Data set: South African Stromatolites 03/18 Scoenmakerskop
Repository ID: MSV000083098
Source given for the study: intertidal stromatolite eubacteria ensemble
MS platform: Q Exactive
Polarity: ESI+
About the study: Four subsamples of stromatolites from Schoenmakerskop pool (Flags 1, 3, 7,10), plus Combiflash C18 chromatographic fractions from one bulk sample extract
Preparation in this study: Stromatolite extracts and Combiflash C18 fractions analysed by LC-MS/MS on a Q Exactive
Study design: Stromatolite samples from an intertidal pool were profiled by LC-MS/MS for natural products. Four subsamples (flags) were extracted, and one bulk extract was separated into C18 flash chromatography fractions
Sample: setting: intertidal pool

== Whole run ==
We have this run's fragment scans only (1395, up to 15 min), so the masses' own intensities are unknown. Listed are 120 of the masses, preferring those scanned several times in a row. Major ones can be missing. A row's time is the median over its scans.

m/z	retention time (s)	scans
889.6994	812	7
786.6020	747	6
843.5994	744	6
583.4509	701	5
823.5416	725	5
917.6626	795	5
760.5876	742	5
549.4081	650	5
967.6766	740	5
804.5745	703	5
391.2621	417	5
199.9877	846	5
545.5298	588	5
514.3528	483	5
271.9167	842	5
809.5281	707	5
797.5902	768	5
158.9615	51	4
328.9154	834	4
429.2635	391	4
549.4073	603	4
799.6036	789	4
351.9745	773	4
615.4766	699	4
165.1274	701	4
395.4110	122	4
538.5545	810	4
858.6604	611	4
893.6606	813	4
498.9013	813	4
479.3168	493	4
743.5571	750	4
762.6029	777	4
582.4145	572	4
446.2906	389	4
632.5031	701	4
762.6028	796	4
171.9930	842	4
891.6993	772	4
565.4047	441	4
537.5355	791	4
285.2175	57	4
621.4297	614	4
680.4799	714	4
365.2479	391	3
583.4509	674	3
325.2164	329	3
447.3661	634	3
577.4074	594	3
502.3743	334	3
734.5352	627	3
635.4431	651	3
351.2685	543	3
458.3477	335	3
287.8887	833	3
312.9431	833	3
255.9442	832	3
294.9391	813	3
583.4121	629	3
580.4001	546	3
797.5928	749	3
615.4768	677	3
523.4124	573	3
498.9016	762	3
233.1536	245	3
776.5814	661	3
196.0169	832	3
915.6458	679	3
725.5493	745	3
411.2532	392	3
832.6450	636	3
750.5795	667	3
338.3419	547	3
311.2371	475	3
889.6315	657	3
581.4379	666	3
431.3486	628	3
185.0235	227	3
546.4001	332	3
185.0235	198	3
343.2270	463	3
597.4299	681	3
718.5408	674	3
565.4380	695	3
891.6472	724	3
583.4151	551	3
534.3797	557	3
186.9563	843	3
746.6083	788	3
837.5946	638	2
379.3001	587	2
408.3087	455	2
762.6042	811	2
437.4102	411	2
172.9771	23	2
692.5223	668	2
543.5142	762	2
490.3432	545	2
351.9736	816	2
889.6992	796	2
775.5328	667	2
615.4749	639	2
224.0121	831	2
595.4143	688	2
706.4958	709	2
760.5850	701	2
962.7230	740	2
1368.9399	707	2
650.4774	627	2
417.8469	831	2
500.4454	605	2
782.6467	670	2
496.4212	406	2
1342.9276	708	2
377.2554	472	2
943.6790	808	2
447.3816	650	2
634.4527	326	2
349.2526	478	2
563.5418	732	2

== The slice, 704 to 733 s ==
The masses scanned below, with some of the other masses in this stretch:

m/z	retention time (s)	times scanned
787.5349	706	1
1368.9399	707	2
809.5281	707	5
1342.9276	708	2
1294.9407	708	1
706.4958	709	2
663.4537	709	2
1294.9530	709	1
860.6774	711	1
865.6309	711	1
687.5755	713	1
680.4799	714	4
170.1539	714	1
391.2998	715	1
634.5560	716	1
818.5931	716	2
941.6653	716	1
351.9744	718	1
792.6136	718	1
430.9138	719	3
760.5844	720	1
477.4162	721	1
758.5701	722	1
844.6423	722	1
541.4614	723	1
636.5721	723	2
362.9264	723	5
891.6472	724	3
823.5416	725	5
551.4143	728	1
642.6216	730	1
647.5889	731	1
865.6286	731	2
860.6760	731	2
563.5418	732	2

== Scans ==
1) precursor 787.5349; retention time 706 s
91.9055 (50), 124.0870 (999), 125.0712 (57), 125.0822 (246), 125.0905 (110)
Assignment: By mass alone: 125.0822 C5H9N4+, 125.0712 C6H9N2O+, 124.0870 C6H10N3+.

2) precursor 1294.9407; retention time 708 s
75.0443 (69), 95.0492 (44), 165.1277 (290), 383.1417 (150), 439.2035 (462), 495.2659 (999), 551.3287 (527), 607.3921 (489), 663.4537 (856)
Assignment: By mass alone: 165.1277 C11H17O+, 75.0443 C3H7O2+.

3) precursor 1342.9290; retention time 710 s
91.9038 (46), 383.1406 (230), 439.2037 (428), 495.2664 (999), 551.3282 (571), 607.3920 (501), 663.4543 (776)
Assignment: Best ion formula, uncertain: C84H130NO8P2+. Another ion of the same compound would help confirm this. Some main peaks are unassigned, so the spectrum may be mixed.

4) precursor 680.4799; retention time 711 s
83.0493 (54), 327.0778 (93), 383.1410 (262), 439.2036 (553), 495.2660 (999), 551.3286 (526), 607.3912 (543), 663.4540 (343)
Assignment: Likely Tris(2,4-di-tert-butylphenyl)phosphate, CC(C)(C)c1ccc(OP(=O)(Oc2ccc(C(C)(C)C)cc2C(C)(C)C)Oc2ccc(C(C)(C)C)cc2C(C)(C)C)c(C(C)(C)C)c1 (C42H63O4P, [M+NH4]+). Estimated probability 0.84. Likely class: Organic phosphoric acids and derivatives.
Candidates for C42H63O4P [M+NH4]+, with the chance of each:
- Tris(2,4-di-tert-butylphenyl)phosphate, CC(C)(C)c1ccc(OP(=O)(Oc2ccc(C(C)(C)C)cc2C(C)(C)C)Oc2ccc(C(C)(C)C)cc2C(C)(C)C)c(C(C)(C)C)c1, p=0.84
- other, p=0.16
Peak assignments:
- m/z 663.4540 C42H64O4P+ (NH3 lost)
- m/z 607.3912 C38H56O4P+ (C4H11N lost)
- m/z 551.3286 C34H48O4P+
- m/z 495.2660 C30H40O4P+
- m/z 439.2036 C26H32O4P+
- m/z 383.1410 C22H24O4P+
- m/z 327.0778 C18H16O4P+
- m/z 83.0493 C5H7O+

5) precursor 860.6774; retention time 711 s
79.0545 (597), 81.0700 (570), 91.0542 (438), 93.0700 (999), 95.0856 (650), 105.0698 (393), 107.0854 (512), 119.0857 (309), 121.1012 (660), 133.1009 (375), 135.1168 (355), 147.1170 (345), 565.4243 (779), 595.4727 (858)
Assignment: Level 3: TG 52:10 | C55H86O6 | [M+NH4]+. Only the total of carbons and double bonds is known.
Peak assignments:
- m/z 595.4727 C39H63O4+
- m/z 565.4243 C37H57O4+
- m/z 147.1170 C11H15+
- m/z 135.1168 C10H15+
- m/z 119.0857 C9H11+
- m/z 107.0854 C8H11+
- m/z 105.0698 C8H9+
- m/z 95.0856 C7H11+
- m/z 93.0700 C7H9+
- m/z 91.0542 C7H7+
- m/z 81.0700 C6H9+
- m/z 79.0545 C6H7+

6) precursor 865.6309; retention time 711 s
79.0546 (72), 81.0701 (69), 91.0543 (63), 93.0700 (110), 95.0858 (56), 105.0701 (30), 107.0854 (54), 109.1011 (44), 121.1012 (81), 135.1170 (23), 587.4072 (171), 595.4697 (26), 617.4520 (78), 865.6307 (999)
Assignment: Appears at about the same time as scan 5, and together they fit one molecule, C55H86O6, as [M+NH4]+ there and [M+Na]+ here. So this ion is probably C55H86NaO6+.
Peak assignments:
- m/z 865.6307 precursor
- m/z 617.4520 C39H62NaO4+
- m/z 595.4697 C37H64NaO4+
- m/z 587.4072 C37H56NaO4+
- m/z 135.1170 C10H15+
- m/z 109.1011 C8H13+
- m/z 107.0854 C8H11+
- m/z 105.0701 C8H9+
- m/z 95.0858 C7H11+
- m/z 93.0700 C7H9+
- m/z 91.0543 C7H7+
- m/z 81.0701 C6H9+
- m/z 79.0546 C6H7+

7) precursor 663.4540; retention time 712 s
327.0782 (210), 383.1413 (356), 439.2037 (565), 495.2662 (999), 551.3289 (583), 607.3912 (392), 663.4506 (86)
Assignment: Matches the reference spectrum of Tris(2,4-di-tert-butylphenyl)phosphate. Formula C42H63O4P, ion [M+H]+, structure CC(C)(C)c1ccc(OP(=O)(Oc2ccc(C(C)(C)C)cc2C(C)(C)C)Oc2ccc(C(C)(C)C)cc2C(C)(C)C)c(C(C)(C)C)c1.
Peak assignments:
- m/z 663.4506 precursor
- m/z 607.3912 C38H56O4P+ (C4H8 lost)
- m/z 551.3289 C34H48O4P+
- m/z 495.2662 C30H40O4P+
- m/z 439.2037 C26H32O4P+
- m/z 383.1413 C22H24O4P+

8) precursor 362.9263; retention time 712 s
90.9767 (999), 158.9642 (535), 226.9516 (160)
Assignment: Reads as salt cluster ion. Estimated probability 0.94.

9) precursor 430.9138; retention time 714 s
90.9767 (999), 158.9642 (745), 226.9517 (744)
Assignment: Reads as salt cluster ion. Estimated probability 0.84.

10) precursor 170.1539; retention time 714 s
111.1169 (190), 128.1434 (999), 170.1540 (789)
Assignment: C10H20NO+; most likely C10H19NO as [M+H]+. No structure assigned. Estimated probability 0.92.
Peak assignments:
- m/z 170.1540 precursor
- m/z 128.1434 C8H18N+ (C2H2O lost)
- m/z 111.1169 C8H15+ (C2H5NO lost)

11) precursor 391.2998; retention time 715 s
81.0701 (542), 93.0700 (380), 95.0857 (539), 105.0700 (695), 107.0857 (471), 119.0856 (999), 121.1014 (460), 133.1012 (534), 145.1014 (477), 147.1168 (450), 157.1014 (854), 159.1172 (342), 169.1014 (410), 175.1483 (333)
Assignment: Precursor ion composition C28H39O+; no structure assigned.
Peak assignments:
- m/z 175.1483 C13H19+
- m/z 169.1014 C13H13+
- m/z 159.1172 C12H15+
- m/z 157.1014 C12H13+
- m/z 147.1168 C11H15+
- m/z 145.1014 C11H13+
- m/z 119.0856 C9H11+
- m/z 107.0857 C8H11+
- m/z 105.0700 C8H9+
- m/z 95.0857 C7H11+
- m/z 93.0700 C7H9+
- m/z 81.0701 C6H9+

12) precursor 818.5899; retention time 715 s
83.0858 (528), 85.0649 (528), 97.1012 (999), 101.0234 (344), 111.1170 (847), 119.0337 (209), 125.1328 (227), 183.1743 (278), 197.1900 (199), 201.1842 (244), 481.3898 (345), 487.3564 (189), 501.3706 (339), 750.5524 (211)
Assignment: By mass alone: 125.1328 C9H17+, 111.1170 C8H15+, 101.0234 C4H5O3+, 97.1012 C7H13+, 85.0649 C5H9O+, 83.0858 C6H11+.

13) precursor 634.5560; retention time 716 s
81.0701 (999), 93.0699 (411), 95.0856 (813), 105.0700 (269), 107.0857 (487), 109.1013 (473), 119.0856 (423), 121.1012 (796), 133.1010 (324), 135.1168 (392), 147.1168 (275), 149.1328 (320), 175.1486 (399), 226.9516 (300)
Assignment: Formula C43H68O2 ([M+NH4]+), rings plus double bonds: 10. No structure assigned.
Peak assignments:
- m/z 175.1486 C13H19+
- m/z 149.1328 C11H17+
- m/z 147.1168 C11H15+
- m/z 135.1168 C10H15+
- m/z 119.0856 C9H11+
- m/z 109.1013 C8H13+
- m/z 107.0857 C8H11+
- m/z 105.0700 C8H9+
- m/z 95.0856 C7H11+
- m/z 93.0699 C7H9+
- m/z 81.0701 C6H9+

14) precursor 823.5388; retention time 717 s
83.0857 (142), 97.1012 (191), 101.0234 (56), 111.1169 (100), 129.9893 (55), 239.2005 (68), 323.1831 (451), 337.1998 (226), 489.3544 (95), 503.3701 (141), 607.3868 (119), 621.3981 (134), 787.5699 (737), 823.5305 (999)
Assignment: By mass alone: 111.1169 C8H15+, 101.0234 C4H5O3+, 97.1012 C7H13+, 83.0857 C6H11+.

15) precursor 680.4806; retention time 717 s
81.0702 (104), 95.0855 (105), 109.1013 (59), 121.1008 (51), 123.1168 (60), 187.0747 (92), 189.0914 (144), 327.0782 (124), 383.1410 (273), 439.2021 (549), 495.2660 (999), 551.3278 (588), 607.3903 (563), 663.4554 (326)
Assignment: Likely Tris(2,4-di-tert-butylphenyl)phosphate, CC(C)(C)c1ccc(OP(=O)(Oc2ccc(C(C)(C)C)cc2C(C)(C)C)Oc2ccc(C(C)(C)C)cc2C(C)(C)C)c(C(C)(C)C)c1 (C42H63O4P, [M+NH4]+). Estimated probability 0.82.
Candidates for C42H63O4P [M+NH4]+, with the chance of each:
- Tris(2,4-di-tert-butylphenyl)phosphate, CC(C)(C)c1ccc(OP(=O)(Oc2ccc(C(C)(C)C)cc2C(C)(C)C)Oc2ccc(C(C)(C)C)cc2C(C)(C)C)c(C(C)(C)C)c1, p=0.82
- other, p=0.18
Peak assignments:
- m/z 663.4554 C42H64O4P+ (NH3 lost)
- m/z 607.3903 C38H56O4P+ (C4H11N lost)
- m/z 551.3278 C34H48O4P+
- m/z 495.2660 C30H40O4P+
- m/z 439.2021 C26H32O4P+
- m/z 383.1410 C22H24O4P+
- m/z 327.0782 C18H16O4P+
- m/z 123.1168 C9H15+
- m/z 109.1013 C8H13+
- m/z 95.0855 C7H11+
- m/z 81.0702 C6H9+

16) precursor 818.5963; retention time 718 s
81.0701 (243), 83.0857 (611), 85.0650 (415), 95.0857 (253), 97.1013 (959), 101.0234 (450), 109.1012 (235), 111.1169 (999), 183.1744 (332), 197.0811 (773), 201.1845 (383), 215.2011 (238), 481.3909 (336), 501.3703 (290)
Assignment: By mass alone: 111.1169 C8H15+, 109.1012 C8H13+, 101.0234 C4H5O3+, 97.1013 C7H13+, 95.0857 C7H11+, 85.0650 C5H9O+, 83.0857 C6H11+, 81.0701 C6H9+.

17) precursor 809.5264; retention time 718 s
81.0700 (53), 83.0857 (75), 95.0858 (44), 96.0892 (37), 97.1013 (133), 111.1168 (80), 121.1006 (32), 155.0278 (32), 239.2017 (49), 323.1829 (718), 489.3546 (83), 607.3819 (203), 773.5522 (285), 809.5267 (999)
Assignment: By mass alone: 111.1168 C8H15+, 97.1013 C7H13+, 95.0858 C7H11+, 83.0857 C6H11+, 81.0700 C6H9+.

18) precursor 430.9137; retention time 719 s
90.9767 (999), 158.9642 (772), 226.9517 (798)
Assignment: Reads as salt cluster ion. Estimated probability 0.84.

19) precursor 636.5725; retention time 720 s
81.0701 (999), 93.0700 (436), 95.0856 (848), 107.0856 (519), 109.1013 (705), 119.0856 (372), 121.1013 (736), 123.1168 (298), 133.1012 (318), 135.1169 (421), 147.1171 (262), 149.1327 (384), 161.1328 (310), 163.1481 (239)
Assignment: C43H74NO2+; most likely C43H70O2 as [M+NH4]+. No structure assigned. Estimated probability 0.76.
Peak assignments:
- m/z 163.1481 C12H19+
- m/z 161.1328 C12H17+
- m/z 149.1327 C11H17+
- m/z 147.1171 C11H15+
- m/z 135.1169 C10H15+
- m/z 123.1168 C9H15+
- m/z 119.0856 C9H11+
- m/z 109.1013 C8H13+
- m/z 107.0856 C8H11+
- m/z 95.0856 C7H11+
- m/z 93.0700 C7H9+
- m/z 81.0701 C6H9+

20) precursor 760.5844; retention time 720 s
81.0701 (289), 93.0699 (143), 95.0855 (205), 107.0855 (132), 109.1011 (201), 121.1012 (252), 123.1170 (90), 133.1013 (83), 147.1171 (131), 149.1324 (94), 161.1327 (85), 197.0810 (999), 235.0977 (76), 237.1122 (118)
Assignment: By mass alone: 161.1327 C12H17+, 149.1324 C11H17+, 147.1171 C11H15+, 123.1170 C9H15+, 109.1011 C8H13+, 107.0855 C8H11+, 95.0855 C7H11+, 93.0699 C7H9+, 81.0701 C6H9+.

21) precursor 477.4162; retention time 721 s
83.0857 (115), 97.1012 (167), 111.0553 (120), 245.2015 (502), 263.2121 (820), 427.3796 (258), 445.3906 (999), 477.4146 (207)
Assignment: Mass differences fit CH4O to 445.3906. By mass alone: 111.0553 C5H7N2O+, 97.1012 C7H13+, 83.0857 C6H11+. Candidate ion formulas, none certain: C28H53N4O2+, score 0.38.

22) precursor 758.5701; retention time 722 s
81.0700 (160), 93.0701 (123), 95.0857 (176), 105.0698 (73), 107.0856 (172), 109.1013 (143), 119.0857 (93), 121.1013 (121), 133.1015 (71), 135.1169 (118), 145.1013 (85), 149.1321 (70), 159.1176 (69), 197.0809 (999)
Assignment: Candidate ion formulas, none certain: C42H81NO8P+, score 0.89. If right, neutral C42H80NO8P, [M+H]+. Assuming C42H81NO8P+: assigned ions: 197.0809 C10H13O4+, 159.1176 C12H15+, 149.1321 C11H17+, 145.1013 C11H13+, 135.1169 C10H15+, 119.0857 C9H11+, 109.1013 C8H13+, 107.0856 C8H11+, 105.0698 C8H9+, 95.0857 C7H11+, 93.0701 C7H9+, 81.0700 C6H9+.

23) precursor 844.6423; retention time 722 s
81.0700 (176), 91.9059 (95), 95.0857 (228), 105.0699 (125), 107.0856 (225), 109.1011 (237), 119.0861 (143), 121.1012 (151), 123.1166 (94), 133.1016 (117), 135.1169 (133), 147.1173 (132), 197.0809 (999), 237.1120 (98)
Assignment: By mass alone: 147.1173 C11H15+, 135.1169 C10H15+, 123.1166 C9H15+, 119.0861 C9H11+, 109.1011 C8H13+, 107.0856 C8H11+, 105.0699 C8H9+, 95.0857 C7H11+, 81.0700 C6H9+.

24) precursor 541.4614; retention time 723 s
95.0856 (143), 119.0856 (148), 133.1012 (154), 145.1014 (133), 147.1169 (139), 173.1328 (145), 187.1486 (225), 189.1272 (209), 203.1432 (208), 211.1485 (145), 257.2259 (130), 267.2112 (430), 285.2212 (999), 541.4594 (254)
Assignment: Best ion formula, uncertain: C36H61O3+. Estimated probability 0.61.
Peak assignments:
- m/z 541.4594 precursor
- m/z 285.2212 C20H29O+
- m/z 267.2112 C20H27+
- m/z 257.2259 C19H29+
- m/z 211.1485 C16H19+
- m/z 203.1432 C14H19O+
- m/z 189.1272 C13H17O+
- m/z 187.1486 C14H19+
- m/z 173.1328 C13H17+
- m/z 147.1169 C11H15+
- m/z 145.1014 C11H13+
- m/z 119.0856 C9H11+
- m/z 95.0856 C7H11+

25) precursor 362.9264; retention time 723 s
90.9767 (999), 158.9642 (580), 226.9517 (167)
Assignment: Reads as salt cluster ion. Estimated probability 0.94.

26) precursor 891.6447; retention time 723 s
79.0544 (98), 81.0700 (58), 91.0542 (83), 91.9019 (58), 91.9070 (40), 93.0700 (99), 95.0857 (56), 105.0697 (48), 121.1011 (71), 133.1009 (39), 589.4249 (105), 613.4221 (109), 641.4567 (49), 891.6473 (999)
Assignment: C57H88NaO6+; most likely C57H88O6 as [M+Na]+. No structure assigned. Estimated probability 0.82.
Peak assignments:
- m/z 891.6473 precursor
- m/z 613.4221 C39H58NaO4+
- m/z 105.0697 C8H9+
- m/z 95.0857 C7H11+
- m/z 93.0700 C7H9+
- m/z 91.0542 C7H7+
- m/z 81.0700 C6H9+
- m/z 79.0544 C6H7+

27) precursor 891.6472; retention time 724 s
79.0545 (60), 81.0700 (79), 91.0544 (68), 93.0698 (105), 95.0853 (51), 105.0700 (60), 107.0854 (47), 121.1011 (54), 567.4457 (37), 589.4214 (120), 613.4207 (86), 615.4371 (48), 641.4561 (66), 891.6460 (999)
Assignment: C57H88NaO6+; most likely C57H88O6 as [M+Na]+. No structure assigned. Estimated probability 0.82.
Peak assignments:
- m/z 891.6460 precursor
- m/z 615.4371 C39H60NaO4+
- m/z 613.4207 C39H58NaO4+
- m/z 589.4214 C37H58NaO4+
- m/z 107.0854 C8H11+
- m/z 105.0700 C8H9+
- m/z 95.0853 C7H11+
- m/z 93.0698 C7H9+
- m/z 91.0544 C7H7+
- m/z 81.0700 C6H9+
- m/z 79.0545 C6H7+

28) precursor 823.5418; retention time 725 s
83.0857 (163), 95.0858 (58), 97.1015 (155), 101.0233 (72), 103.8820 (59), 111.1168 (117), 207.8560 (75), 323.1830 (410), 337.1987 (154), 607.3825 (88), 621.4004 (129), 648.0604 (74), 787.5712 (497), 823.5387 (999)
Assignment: By mass alone: 111.1168 C8H15+, 101.0233 C4H5O3+, 97.1015 C7H13+, 95.0858 C7H11+, 83.0857 C6H11+.

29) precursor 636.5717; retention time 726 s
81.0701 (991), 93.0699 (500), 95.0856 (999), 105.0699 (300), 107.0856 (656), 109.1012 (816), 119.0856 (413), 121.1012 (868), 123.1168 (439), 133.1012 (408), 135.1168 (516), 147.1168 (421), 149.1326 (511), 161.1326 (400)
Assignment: Best ion formula, uncertain: C43H74NO2+. Estimated probability 0.76.
Peak assignments:
- m/z 161.1326 C12H17+
- m/z 149.1326 C11H17+
- m/z 147.1168 C11H15+
- m/z 135.1168 C10H15+
- m/z 123.1168 C9H15+
- m/z 119.0856 C9H11+
- m/z 109.1012 C8H13+
- m/z 107.0856 C8H11+
- m/z 105.0699 C8H9+
- m/z 95.0856 C7H11+
- m/z 93.0699 C7H9+
- m/z 81.0701 C6H9+

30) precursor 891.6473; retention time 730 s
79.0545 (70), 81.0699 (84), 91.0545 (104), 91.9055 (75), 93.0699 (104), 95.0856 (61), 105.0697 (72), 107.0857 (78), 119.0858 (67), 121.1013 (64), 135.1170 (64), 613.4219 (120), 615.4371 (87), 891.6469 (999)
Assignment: C57H88NaO6+; most likely C57H88O6 as [M+Na]+. No structure assigned. Estimated probability 0.76. Likely class: Glycerolipids. This scan alone may not settle the call.
Peak assignments:
- m/z 891.6469 precursor
- m/z 615.4371 C39H60NaO4+
- m/z 613.4219 C39H58NaO4+
- m/z 135.1170 C10H15+
- m/z 119.0858 C9H11+
- m/z 107.0857 C8H11+
- m/z 105.0697 C8H9+
- m/z 95.0856 C7H11+
- m/z 93.0699 C7H9+
- m/z 91.0545 C7H7+
- m/z 81.0699 C6H9+
- m/z 79.0545 C6H7+

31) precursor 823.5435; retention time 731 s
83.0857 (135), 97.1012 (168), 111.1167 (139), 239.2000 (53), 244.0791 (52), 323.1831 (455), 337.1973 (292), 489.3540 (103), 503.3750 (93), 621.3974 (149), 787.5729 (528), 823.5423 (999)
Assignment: By mass alone: 111.1167 C8H15+, 97.1012 C7H13+, 83.0857 C6H11+.

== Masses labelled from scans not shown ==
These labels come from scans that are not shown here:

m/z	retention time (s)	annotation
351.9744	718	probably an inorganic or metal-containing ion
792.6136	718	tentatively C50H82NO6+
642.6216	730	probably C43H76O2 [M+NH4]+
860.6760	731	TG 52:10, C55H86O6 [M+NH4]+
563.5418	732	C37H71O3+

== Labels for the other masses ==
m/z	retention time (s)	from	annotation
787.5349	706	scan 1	unlabelled
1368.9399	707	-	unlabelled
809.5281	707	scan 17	unlabelled
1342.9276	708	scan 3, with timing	probably [2M+NH4]+ of the molecule that gives 663.4537 (putatively Tris(2,4-di-tert-butylphenyl)phosphate), usually a lab contaminant
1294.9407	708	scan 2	unlabelled
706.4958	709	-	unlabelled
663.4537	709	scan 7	putatively Tris(2,4-di-tert-butylphenyl)phosphate, C42H63O4P [M+H]+, usually a lab contaminant
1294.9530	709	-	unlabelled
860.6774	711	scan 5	TG 52:10, C55H86O6 [M+NH4]+
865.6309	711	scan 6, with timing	probably [M+Na]+ of the molecule that gives 860.6774 (TG 52:10)
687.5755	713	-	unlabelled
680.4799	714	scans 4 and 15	likely Tris(2,4-di-tert-butylphenyl)phosphate, C42H63O4P [M+NH4]+, usually a lab contaminant
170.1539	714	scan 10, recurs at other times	probably C10H19NO [M+H]+ (perhaps background, or a peak's tail)
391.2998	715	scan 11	C28H39O+
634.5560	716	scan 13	probably C43H68O2 [M+NH4]+
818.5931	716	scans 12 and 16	unlabelled
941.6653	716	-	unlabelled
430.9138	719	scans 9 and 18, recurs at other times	probably a salt cluster ion (perhaps background, or a peak's tail)
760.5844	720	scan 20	unlabelled
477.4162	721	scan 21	unlabelled
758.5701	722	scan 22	unlabelled
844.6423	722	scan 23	unlabelled
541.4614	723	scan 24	tentatively C36H61O3+
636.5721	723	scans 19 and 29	probably C43H70O2 [M+NH4]+
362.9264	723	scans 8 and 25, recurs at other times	probably a salt cluster ion (perhaps background, or a peak's tail)
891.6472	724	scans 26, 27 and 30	probably C57H88O6 [M+Na]+
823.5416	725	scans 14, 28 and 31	unlabelled
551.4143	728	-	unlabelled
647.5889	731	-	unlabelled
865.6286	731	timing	probably [M+Na]+ of the molecule that gives 860.6760 (TG 52:10)

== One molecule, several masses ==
- At 709 s, 2 masses probably come from one molecule, putatively Tris(2,4-di-tert-butylphenyl)phosphate (C42H63O4P), usually a lab contaminant: 663.4537 [M+H]+ and 1342.9276 [2M+NH4]+.
- At 711 s, 2 masses probably come from one molecule, TG 52:10 (C55H86O6): 860.6774 [M+NH4]+ and 865.6309 [M+Na]+.
- At 731 s, 2 masses probably come from one molecule, TG 52:10 (C55H86O6): 860.6760 [M+NH4]+ and 865.6286 [M+Na]+.